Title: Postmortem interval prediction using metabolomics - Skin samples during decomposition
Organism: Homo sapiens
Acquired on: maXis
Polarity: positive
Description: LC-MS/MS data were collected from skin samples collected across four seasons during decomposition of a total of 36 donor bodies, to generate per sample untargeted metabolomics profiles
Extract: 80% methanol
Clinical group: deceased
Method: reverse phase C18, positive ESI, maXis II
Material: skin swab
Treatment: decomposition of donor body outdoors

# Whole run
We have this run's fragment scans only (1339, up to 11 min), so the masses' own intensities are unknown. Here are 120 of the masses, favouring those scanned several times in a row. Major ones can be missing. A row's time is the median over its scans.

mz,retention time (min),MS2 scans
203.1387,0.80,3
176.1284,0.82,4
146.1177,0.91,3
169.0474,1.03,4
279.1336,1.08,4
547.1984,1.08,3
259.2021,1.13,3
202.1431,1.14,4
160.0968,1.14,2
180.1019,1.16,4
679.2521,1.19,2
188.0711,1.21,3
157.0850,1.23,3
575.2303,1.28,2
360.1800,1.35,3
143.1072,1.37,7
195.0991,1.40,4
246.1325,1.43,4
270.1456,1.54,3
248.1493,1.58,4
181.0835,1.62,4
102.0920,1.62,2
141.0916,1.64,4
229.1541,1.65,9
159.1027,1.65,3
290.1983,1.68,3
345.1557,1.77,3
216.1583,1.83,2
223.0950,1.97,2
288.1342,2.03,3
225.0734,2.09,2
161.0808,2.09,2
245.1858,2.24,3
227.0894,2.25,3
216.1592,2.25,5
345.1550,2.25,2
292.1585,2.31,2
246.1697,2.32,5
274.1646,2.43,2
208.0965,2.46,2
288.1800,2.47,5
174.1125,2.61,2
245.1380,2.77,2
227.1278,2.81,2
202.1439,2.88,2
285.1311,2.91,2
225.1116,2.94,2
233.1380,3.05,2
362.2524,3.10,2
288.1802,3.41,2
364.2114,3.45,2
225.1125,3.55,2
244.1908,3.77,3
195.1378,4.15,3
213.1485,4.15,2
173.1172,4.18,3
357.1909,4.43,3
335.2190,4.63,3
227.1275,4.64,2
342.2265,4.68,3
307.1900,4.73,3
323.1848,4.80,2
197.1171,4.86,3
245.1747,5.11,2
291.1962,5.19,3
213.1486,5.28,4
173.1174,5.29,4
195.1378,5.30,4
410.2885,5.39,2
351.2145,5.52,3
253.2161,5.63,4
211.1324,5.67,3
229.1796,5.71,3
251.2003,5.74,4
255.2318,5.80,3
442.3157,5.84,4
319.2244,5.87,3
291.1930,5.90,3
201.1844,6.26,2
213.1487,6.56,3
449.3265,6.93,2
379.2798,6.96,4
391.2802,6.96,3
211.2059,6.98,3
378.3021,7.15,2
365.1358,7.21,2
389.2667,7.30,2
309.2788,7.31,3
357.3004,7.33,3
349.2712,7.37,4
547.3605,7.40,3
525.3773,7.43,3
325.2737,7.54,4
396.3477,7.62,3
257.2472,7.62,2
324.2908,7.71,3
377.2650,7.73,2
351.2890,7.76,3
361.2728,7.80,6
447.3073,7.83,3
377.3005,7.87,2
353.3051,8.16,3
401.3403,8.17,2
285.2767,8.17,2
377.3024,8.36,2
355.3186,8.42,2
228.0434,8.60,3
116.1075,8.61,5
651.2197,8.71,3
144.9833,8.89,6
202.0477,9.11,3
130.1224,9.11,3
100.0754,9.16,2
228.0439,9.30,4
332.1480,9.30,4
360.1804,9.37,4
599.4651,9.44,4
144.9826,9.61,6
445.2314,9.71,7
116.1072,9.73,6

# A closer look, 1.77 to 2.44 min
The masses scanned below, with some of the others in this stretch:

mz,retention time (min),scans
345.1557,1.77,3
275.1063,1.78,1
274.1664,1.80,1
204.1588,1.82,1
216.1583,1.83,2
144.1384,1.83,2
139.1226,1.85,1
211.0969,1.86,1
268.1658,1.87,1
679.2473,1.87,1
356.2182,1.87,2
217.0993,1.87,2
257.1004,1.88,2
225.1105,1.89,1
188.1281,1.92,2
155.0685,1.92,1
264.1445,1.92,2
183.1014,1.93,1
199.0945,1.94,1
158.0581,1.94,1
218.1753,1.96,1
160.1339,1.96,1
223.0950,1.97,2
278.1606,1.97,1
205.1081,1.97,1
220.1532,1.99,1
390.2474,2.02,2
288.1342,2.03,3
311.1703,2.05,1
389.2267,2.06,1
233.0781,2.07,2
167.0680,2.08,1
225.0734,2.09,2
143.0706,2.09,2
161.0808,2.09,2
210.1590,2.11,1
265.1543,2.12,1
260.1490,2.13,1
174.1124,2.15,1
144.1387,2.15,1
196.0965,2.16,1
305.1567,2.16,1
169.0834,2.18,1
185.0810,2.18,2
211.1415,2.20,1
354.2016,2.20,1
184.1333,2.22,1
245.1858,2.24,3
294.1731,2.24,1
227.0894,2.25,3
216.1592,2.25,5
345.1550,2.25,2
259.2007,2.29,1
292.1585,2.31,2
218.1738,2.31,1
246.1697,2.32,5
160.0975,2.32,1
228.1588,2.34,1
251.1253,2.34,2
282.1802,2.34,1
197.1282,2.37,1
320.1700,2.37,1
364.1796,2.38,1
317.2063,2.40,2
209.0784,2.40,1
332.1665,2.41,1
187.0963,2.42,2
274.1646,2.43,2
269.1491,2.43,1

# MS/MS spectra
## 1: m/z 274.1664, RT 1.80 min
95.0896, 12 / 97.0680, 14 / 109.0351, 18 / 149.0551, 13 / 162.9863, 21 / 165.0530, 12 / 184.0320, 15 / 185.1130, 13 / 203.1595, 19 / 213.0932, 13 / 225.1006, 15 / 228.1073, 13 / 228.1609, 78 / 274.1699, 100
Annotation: Mass differences fit CH2O2 to 228.1609. Tentative formulas, best first: C13H24NO5+ 0.09. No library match.

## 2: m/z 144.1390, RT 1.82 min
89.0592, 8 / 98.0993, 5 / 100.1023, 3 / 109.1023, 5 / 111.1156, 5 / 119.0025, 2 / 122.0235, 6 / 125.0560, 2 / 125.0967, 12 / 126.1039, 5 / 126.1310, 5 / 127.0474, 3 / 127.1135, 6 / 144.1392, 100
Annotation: Tentative composition C8H18NO+.

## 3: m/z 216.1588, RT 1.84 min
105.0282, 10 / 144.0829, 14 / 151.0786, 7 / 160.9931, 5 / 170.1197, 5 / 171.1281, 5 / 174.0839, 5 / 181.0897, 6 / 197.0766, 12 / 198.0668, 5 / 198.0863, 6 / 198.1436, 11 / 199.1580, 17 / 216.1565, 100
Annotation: Formula: undetermined. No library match.

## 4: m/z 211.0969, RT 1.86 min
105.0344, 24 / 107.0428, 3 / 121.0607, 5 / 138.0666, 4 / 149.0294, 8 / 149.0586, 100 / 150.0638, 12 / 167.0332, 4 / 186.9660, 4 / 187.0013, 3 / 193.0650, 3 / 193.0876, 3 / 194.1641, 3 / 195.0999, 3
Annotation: Likely 2-(2-Hydroxyethoxy)ethyl benzoate, O=C(OCCOCCO)c1ccccc1 (C11H14O4, [M+H]+). Estimated probability 0.76. Likely class: Benzene and substituted derivatives. This scan alone may not settle the call.
Candidates for C11H14O4 [M+H]+, with the chance of each: 2-(2-Hydroxyethoxy)ethyl benzoate, O=C(OCCOCCO)c1ccccc1, p=0.76; other, p=0.24
Peak assignments: 167.0332: C8H7O4+; 149.0586: C9H9O2+ (*CCOC(=O)c1ccccc1); 105.0344: C7H5O+ benzoyl

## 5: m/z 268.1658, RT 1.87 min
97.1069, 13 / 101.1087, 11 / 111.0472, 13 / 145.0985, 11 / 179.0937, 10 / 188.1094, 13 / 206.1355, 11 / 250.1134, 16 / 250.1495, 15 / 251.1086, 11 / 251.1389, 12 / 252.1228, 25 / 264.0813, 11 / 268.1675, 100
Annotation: Mass differences fit NH3 to 251.1389. Small ions: 101.1087 C5H13N2+. Formula: undetermined. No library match.

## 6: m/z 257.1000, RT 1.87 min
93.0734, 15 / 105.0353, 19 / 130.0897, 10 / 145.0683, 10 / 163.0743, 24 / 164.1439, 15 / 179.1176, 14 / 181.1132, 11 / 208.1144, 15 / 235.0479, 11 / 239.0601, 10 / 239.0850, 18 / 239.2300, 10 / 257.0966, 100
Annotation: Formula: undetermined. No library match.

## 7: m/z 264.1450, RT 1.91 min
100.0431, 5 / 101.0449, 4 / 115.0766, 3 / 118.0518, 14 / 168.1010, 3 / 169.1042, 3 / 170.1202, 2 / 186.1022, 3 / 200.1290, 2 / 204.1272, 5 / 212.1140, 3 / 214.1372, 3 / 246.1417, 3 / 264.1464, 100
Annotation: Mass differences fit CH2O2 + H2O to 200.1290. Formula: undetermined. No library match.

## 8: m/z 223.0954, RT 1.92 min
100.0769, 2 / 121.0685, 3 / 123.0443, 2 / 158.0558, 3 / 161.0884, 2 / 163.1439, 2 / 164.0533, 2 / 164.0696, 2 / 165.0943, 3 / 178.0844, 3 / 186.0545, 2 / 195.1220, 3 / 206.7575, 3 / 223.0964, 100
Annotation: Tentative composition C10H16NaO4+. This scan alone may not settle the call.

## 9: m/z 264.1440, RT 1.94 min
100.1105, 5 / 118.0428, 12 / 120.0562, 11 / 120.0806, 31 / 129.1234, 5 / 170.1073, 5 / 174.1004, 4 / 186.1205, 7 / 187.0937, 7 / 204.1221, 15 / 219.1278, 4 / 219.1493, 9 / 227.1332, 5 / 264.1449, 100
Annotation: Mass differences fit C2H4O2 to 204.1221. Small ions: 100.1105 C6H14N+. Formula: undetermined. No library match.

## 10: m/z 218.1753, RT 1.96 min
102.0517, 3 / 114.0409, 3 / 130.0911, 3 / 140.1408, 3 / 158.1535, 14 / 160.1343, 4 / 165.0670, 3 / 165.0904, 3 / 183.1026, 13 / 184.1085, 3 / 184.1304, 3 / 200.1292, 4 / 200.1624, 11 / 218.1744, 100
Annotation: Tentative composition C11H24NO3+.

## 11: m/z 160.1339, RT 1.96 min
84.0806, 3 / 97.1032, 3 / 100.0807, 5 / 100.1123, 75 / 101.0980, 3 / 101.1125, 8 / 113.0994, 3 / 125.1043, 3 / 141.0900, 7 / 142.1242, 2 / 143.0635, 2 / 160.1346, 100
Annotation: The ion is C8H18NO2+. Estimated probability 1.00. Likely class: Carboxylic acids and derivatives.
Peak assignments: 160.1346: C8H18NO2+ (precursor); 100.1123: C6H14N+

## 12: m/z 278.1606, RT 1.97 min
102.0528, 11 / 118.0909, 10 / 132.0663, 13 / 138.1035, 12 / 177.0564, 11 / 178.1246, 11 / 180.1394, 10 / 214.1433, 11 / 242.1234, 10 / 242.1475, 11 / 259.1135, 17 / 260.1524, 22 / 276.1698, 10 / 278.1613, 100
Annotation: Mass differences fit H2O to 260.1524, CH2O2 + H2O to 214.1433. Formula: undetermined. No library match.

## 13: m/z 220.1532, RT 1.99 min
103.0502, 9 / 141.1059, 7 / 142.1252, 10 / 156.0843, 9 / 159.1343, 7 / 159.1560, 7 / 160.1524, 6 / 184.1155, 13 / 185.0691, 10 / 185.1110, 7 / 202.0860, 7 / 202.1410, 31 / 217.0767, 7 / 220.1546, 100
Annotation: Tentative composition C10H22NO4+. This ion alone may not settle the call.

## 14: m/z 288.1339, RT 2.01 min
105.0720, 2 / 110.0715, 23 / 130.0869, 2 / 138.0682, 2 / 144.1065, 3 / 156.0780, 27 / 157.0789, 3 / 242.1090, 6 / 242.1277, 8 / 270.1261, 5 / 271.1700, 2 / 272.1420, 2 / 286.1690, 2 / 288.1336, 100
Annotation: The ion is C15H18N3O3+. Estimated probability 0.97. Likely class: Carboxylic acids and derivatives.
Peak assignments: 288.1336: C15H18N3O3+ (precursor); 270.1261: C15H16N3O2+; 242.1277: C14H16N3O+; 156.0780: C6H10N3O2+; 130.0869: C6H12NO2+; 110.0715: C5H8N3+

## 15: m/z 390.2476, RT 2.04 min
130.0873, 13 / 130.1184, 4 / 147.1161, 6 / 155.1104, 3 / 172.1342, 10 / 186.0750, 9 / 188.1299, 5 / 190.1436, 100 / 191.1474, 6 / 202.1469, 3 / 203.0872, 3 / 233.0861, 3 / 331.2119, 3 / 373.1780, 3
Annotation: Tentative composition C19H36NO7+. Estimated probability 0.57.
Peak assignments: 190.1436: C9H20NO3+; 188.1299: C9H18NO3+; 186.0750: C8H12NO4+; 172.1342: C9H18NO2+; 147.1161: C11H15+; 130.0873: C6H12NO2+

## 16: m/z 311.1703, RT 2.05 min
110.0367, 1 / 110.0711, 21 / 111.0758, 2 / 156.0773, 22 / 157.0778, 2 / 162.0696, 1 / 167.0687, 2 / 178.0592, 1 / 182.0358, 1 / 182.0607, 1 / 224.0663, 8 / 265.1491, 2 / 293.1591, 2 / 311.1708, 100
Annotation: Likely formula C14H22N4O4 ([M+H]+, ion C14H23N4O4+). Estimated probability 0.96.
Candidates for C14H22N4O4 [M+H]+, with the chance of each: CC(C)CCNC(=O)CC(=O)NC(Cc1cnc[nH]1)C(=O)O (in silico), p=0.05; CCCCCNC(=O)CC(=O)NC(Cc1cnc[nH]1)C(=O)O (in silico), p=0.05; other, p=0.90
Peak assignments: 311.1708: C14H23N4O4+ (precursor); 293.1591: C14H21N4O3+; 224.0663: C9H10N3O4+; 182.0607: C12H8NO+; 156.0773: C6H10N3O2+; 110.0711: C5H8N3+

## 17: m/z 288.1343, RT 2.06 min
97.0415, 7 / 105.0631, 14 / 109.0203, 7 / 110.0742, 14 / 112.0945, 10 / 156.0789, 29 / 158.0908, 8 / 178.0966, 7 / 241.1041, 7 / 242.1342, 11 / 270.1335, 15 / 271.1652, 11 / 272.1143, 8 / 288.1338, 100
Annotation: The ion is C15H18N3O3+. This scan alone may not settle the call.

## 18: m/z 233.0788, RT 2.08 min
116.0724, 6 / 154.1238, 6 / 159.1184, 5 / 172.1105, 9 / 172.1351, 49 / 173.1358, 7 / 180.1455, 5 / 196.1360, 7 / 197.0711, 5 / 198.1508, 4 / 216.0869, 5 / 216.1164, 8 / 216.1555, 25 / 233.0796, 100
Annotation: Tentative composition C11H14NaO4+. This ion alone may not settle the call.

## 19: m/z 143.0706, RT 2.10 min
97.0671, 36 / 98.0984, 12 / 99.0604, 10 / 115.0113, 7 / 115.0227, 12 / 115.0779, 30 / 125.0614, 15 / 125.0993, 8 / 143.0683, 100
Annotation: Mass differences fit H2O to 125.0614. Small ions: 125.0614 C7H9O2+. Formula: undetermined. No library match.

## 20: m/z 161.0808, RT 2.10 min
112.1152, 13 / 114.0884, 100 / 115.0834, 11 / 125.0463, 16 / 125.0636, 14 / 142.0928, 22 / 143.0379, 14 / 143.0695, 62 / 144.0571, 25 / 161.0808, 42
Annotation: The ion is C7H13O4+. This scan alone may not settle the call.

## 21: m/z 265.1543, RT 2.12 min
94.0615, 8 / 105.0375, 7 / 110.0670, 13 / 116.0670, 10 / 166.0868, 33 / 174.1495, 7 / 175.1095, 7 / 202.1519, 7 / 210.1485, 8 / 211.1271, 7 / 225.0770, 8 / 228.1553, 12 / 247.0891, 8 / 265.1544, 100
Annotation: Formula: undetermined. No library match.

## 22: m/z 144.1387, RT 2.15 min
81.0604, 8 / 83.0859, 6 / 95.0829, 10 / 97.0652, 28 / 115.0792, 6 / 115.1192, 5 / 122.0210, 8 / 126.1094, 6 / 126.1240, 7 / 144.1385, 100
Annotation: The ion is C8H18NO+. Possibly formed in the source.

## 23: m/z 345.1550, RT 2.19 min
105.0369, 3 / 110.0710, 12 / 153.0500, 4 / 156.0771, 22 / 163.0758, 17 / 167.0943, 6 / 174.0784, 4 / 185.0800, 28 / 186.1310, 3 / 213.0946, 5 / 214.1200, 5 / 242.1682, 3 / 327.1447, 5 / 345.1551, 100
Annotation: Likely formula C17H20N4O4 ([M+H]+, ion C17H21N4O4+). Estimated probability 0.92. Likely class: Carboxylic acids and derivatives. This scan alone may not settle the call.
Candidates for C17H20N4O4 [M+H]+, with the chance of each: O=C(CC(=O)NC(Cc1cnc[nH]1)C(=O)O)NCCc1ccccc1 (in silico), p=0.20; other, p=0.80
Peak assignments: 345.1551: C17H21N4O4+ (precursor); 327.1447: C17H19N4O3+; 214.1200: C9H16N3O3+; 185.0800: C9H13O4+; 163.0758: C10H11O2+; 156.0771: C6H10N3O2+; 110.0710: C5H8N3+

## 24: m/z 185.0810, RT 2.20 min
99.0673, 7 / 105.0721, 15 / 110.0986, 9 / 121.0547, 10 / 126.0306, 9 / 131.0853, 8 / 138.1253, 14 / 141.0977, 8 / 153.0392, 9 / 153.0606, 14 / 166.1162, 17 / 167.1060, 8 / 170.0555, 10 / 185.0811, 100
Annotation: Tentative composition C9H13O4+. This scan alone may not settle the call.

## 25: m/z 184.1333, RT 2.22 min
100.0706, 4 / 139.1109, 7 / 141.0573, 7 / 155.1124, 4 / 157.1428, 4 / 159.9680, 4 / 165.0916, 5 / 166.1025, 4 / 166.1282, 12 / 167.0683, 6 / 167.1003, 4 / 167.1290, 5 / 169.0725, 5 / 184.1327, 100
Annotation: Tentative composition C10H18NO2+.

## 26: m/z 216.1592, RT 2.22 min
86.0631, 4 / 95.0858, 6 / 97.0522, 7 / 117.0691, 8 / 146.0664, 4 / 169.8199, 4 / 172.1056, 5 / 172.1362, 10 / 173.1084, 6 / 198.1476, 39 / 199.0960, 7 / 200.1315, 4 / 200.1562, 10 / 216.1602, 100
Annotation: Tentative composition C11H22NO3+. Estimated probability 0.87.
Peak assignments: 216.1602: C11H22NO3+ (precursor); 198.1476: C11H20NO2+; 117.0691: C9H9+; 95.0858: C7H11+

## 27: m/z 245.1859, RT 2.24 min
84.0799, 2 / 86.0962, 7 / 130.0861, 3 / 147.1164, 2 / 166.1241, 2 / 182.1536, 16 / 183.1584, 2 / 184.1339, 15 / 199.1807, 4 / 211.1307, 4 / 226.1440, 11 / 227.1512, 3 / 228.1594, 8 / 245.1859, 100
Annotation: Tentative composition C12H25N2O3+. Estimated probability 0.69.
Candidates for C12H24N2O3 [M+H]+, with the chance of each: 5-amino-2-(heptylamino)-5-oxopentanoic acid, CCCCCCCNC(CCC(N)=O)C(=O)O, p=0.07; 2-(7-aminoheptanoylamino)-3-methylbutanoic acid, CC(C)C(NC(=O)CCCCCCN)C(=O)O, p=0.04; other, p=0.89
Peak assignments: 245.1859: C12H25N2O3+ (precursor); 228.1594: C12H22NO3+; 199.1807: C11H23N2O+; 184.1339: C10H18NO2+; 182.1536: C11H20NO+; 166.1241: C10H16NO+; 147.1164: C11H15+; 130.0861: C6H12NO2+; 86.0962: C5H12N+; 84.0799: C5H10N+

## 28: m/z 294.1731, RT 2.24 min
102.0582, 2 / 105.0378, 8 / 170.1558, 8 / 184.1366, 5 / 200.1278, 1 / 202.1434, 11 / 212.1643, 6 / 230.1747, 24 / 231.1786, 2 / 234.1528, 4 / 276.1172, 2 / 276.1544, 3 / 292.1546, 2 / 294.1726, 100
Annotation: Mass differences fit C2H4O2 to 234.1528. Small ions: 170.1558 C10H20NO+. Tentative formulas, best first: C13H28NO4S+ 0.44. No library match.

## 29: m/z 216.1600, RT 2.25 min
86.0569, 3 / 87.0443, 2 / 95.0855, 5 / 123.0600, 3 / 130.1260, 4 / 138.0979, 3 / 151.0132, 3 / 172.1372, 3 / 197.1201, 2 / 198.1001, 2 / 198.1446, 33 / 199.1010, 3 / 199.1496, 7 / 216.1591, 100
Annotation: The ion is C11H22NO3+. This scan alone may not settle the call.

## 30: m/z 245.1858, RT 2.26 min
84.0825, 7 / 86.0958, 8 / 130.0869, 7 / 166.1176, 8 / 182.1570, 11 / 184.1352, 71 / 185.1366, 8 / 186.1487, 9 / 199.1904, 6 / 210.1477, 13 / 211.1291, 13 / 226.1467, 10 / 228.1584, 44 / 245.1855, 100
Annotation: Likely formula C12H24N2O3 ([M+H]+, ion C12H25N2O3+). Estimated probability 0.73.
Peak assignments: 245.1855: C12H25N2O3+ (precursor); 228.1584: C12H22NO3+; 210.1477: C12H20NO2+; 186.1487: C10H20NO2+; 184.1352: C10H18NO2+; 130.0869: C6H12NO2+; 86.0958: C5H12N+; 84.0825: C5H10N+

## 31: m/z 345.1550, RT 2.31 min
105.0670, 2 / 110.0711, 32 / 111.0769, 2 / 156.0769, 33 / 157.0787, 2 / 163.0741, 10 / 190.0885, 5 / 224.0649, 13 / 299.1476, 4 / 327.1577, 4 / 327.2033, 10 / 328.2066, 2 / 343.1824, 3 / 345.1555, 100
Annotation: Likely formula C17H20N4O4 ([M+H]+, ion C17H21N4O4+). Estimated probability 0.95. Likely class: Carboxylic acids and derivatives.
Candidates for C17H20N4O4 [M+H]+, with the chance of each: O=C(CC(=O)NC(Cc1cnc[nH]1)C(=O)O)NCCc1ccccc1 (in silico), p=0.22; other, p=0.78
Peak assignments: 345.1555: C17H21N4O4+ (precursor); 299.1476: C16H19N4O2+; 224.0649: C9H10N3O4+; 190.0885: C11H12NO2+; 156.0769: C6H10N3O2+; 110.0711: C5H8N3+; 105.0670: C3H9N2O2+

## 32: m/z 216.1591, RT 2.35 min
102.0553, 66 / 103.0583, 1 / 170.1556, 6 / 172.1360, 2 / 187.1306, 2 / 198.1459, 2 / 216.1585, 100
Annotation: Likely formula C11H21NO3 ([M+H]+, ion C11H22NO3+). Estimated probability 0.84.
Peak assignments: 216.1585: C11H22NO3+ (precursor); 170.1556: C10H20NO+; 102.0553: C4H8NO2+

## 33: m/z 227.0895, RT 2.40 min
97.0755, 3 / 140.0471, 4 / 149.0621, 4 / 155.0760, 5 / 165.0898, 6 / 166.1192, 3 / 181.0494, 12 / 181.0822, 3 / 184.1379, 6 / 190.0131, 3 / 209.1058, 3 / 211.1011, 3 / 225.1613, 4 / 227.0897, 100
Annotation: The ion is C11H15O5+. This scan alone may not settle the call.

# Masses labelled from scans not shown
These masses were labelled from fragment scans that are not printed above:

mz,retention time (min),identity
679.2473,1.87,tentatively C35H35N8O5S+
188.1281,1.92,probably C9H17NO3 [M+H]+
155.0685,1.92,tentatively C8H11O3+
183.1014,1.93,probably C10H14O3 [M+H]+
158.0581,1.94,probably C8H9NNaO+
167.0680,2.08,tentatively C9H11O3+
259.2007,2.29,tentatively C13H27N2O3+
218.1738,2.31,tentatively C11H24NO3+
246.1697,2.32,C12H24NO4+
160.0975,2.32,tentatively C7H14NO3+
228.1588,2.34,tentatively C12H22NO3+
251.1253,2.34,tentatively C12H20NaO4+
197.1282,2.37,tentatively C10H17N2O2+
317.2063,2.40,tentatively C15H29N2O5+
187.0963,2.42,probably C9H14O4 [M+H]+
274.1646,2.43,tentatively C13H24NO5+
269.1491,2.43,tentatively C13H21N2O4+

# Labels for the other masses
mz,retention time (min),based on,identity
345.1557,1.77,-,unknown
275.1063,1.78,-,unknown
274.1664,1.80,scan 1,unknown
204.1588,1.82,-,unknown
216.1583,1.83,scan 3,unknown
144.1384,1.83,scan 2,tentatively C8H18NO+
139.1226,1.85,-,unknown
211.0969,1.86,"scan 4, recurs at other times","likely 2-(2-Hydroxyethoxy)ethyl benzoate, C11H14O4 [M+H]+, usually a lab contaminant (perhaps background, or a peak's tail)"
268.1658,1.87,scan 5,unknown
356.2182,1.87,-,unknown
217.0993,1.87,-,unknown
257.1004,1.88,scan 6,unknown
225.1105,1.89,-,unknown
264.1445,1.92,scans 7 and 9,unknown
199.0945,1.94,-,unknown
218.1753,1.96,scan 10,tentatively C11H24NO3+
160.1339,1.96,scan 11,C8H18NO2+
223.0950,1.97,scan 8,tentatively C10H16NaO4+
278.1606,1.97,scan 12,unknown
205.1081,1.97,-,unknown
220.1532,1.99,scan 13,tentatively C10H22NO4+
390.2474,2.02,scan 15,tentatively C19H36NO7+
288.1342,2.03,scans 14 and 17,C15H18N3O3+
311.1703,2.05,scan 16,probably C14H22N4O4 [M+H]+
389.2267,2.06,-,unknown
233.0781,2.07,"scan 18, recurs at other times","tentatively C11H14NaO4+ (perhaps background, or a peak's tail)"
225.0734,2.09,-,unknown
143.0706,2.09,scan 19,unknown
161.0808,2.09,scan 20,probably C7H13O4+
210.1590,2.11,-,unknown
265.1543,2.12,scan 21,unknown
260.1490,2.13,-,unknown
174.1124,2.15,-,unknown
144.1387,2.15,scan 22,probably C8H18NO+
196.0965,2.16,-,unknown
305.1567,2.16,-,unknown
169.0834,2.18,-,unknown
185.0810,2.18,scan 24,tentatively C9H13O4+
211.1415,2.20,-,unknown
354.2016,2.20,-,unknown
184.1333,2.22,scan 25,tentatively C10H18NO2+
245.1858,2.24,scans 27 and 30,probably C12H24N2O3 [M+H]+
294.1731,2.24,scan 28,unknown
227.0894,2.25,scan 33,probably C11H15O5+
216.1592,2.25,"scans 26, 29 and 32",probably C11H21NO3 [M+H]+
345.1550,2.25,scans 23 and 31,probably C17H20N4O4 [M+H]+
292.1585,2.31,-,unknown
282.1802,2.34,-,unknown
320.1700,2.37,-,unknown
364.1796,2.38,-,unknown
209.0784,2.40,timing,probably [M+Na]+ of the molecule that gives 187.0963 (C9H14O4)
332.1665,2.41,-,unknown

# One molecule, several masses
- At 2.42 min, 2 masses probably come from one molecule, C9H14O4: 187.0963 [M+H]+ and 209.0784 [M+Na]+.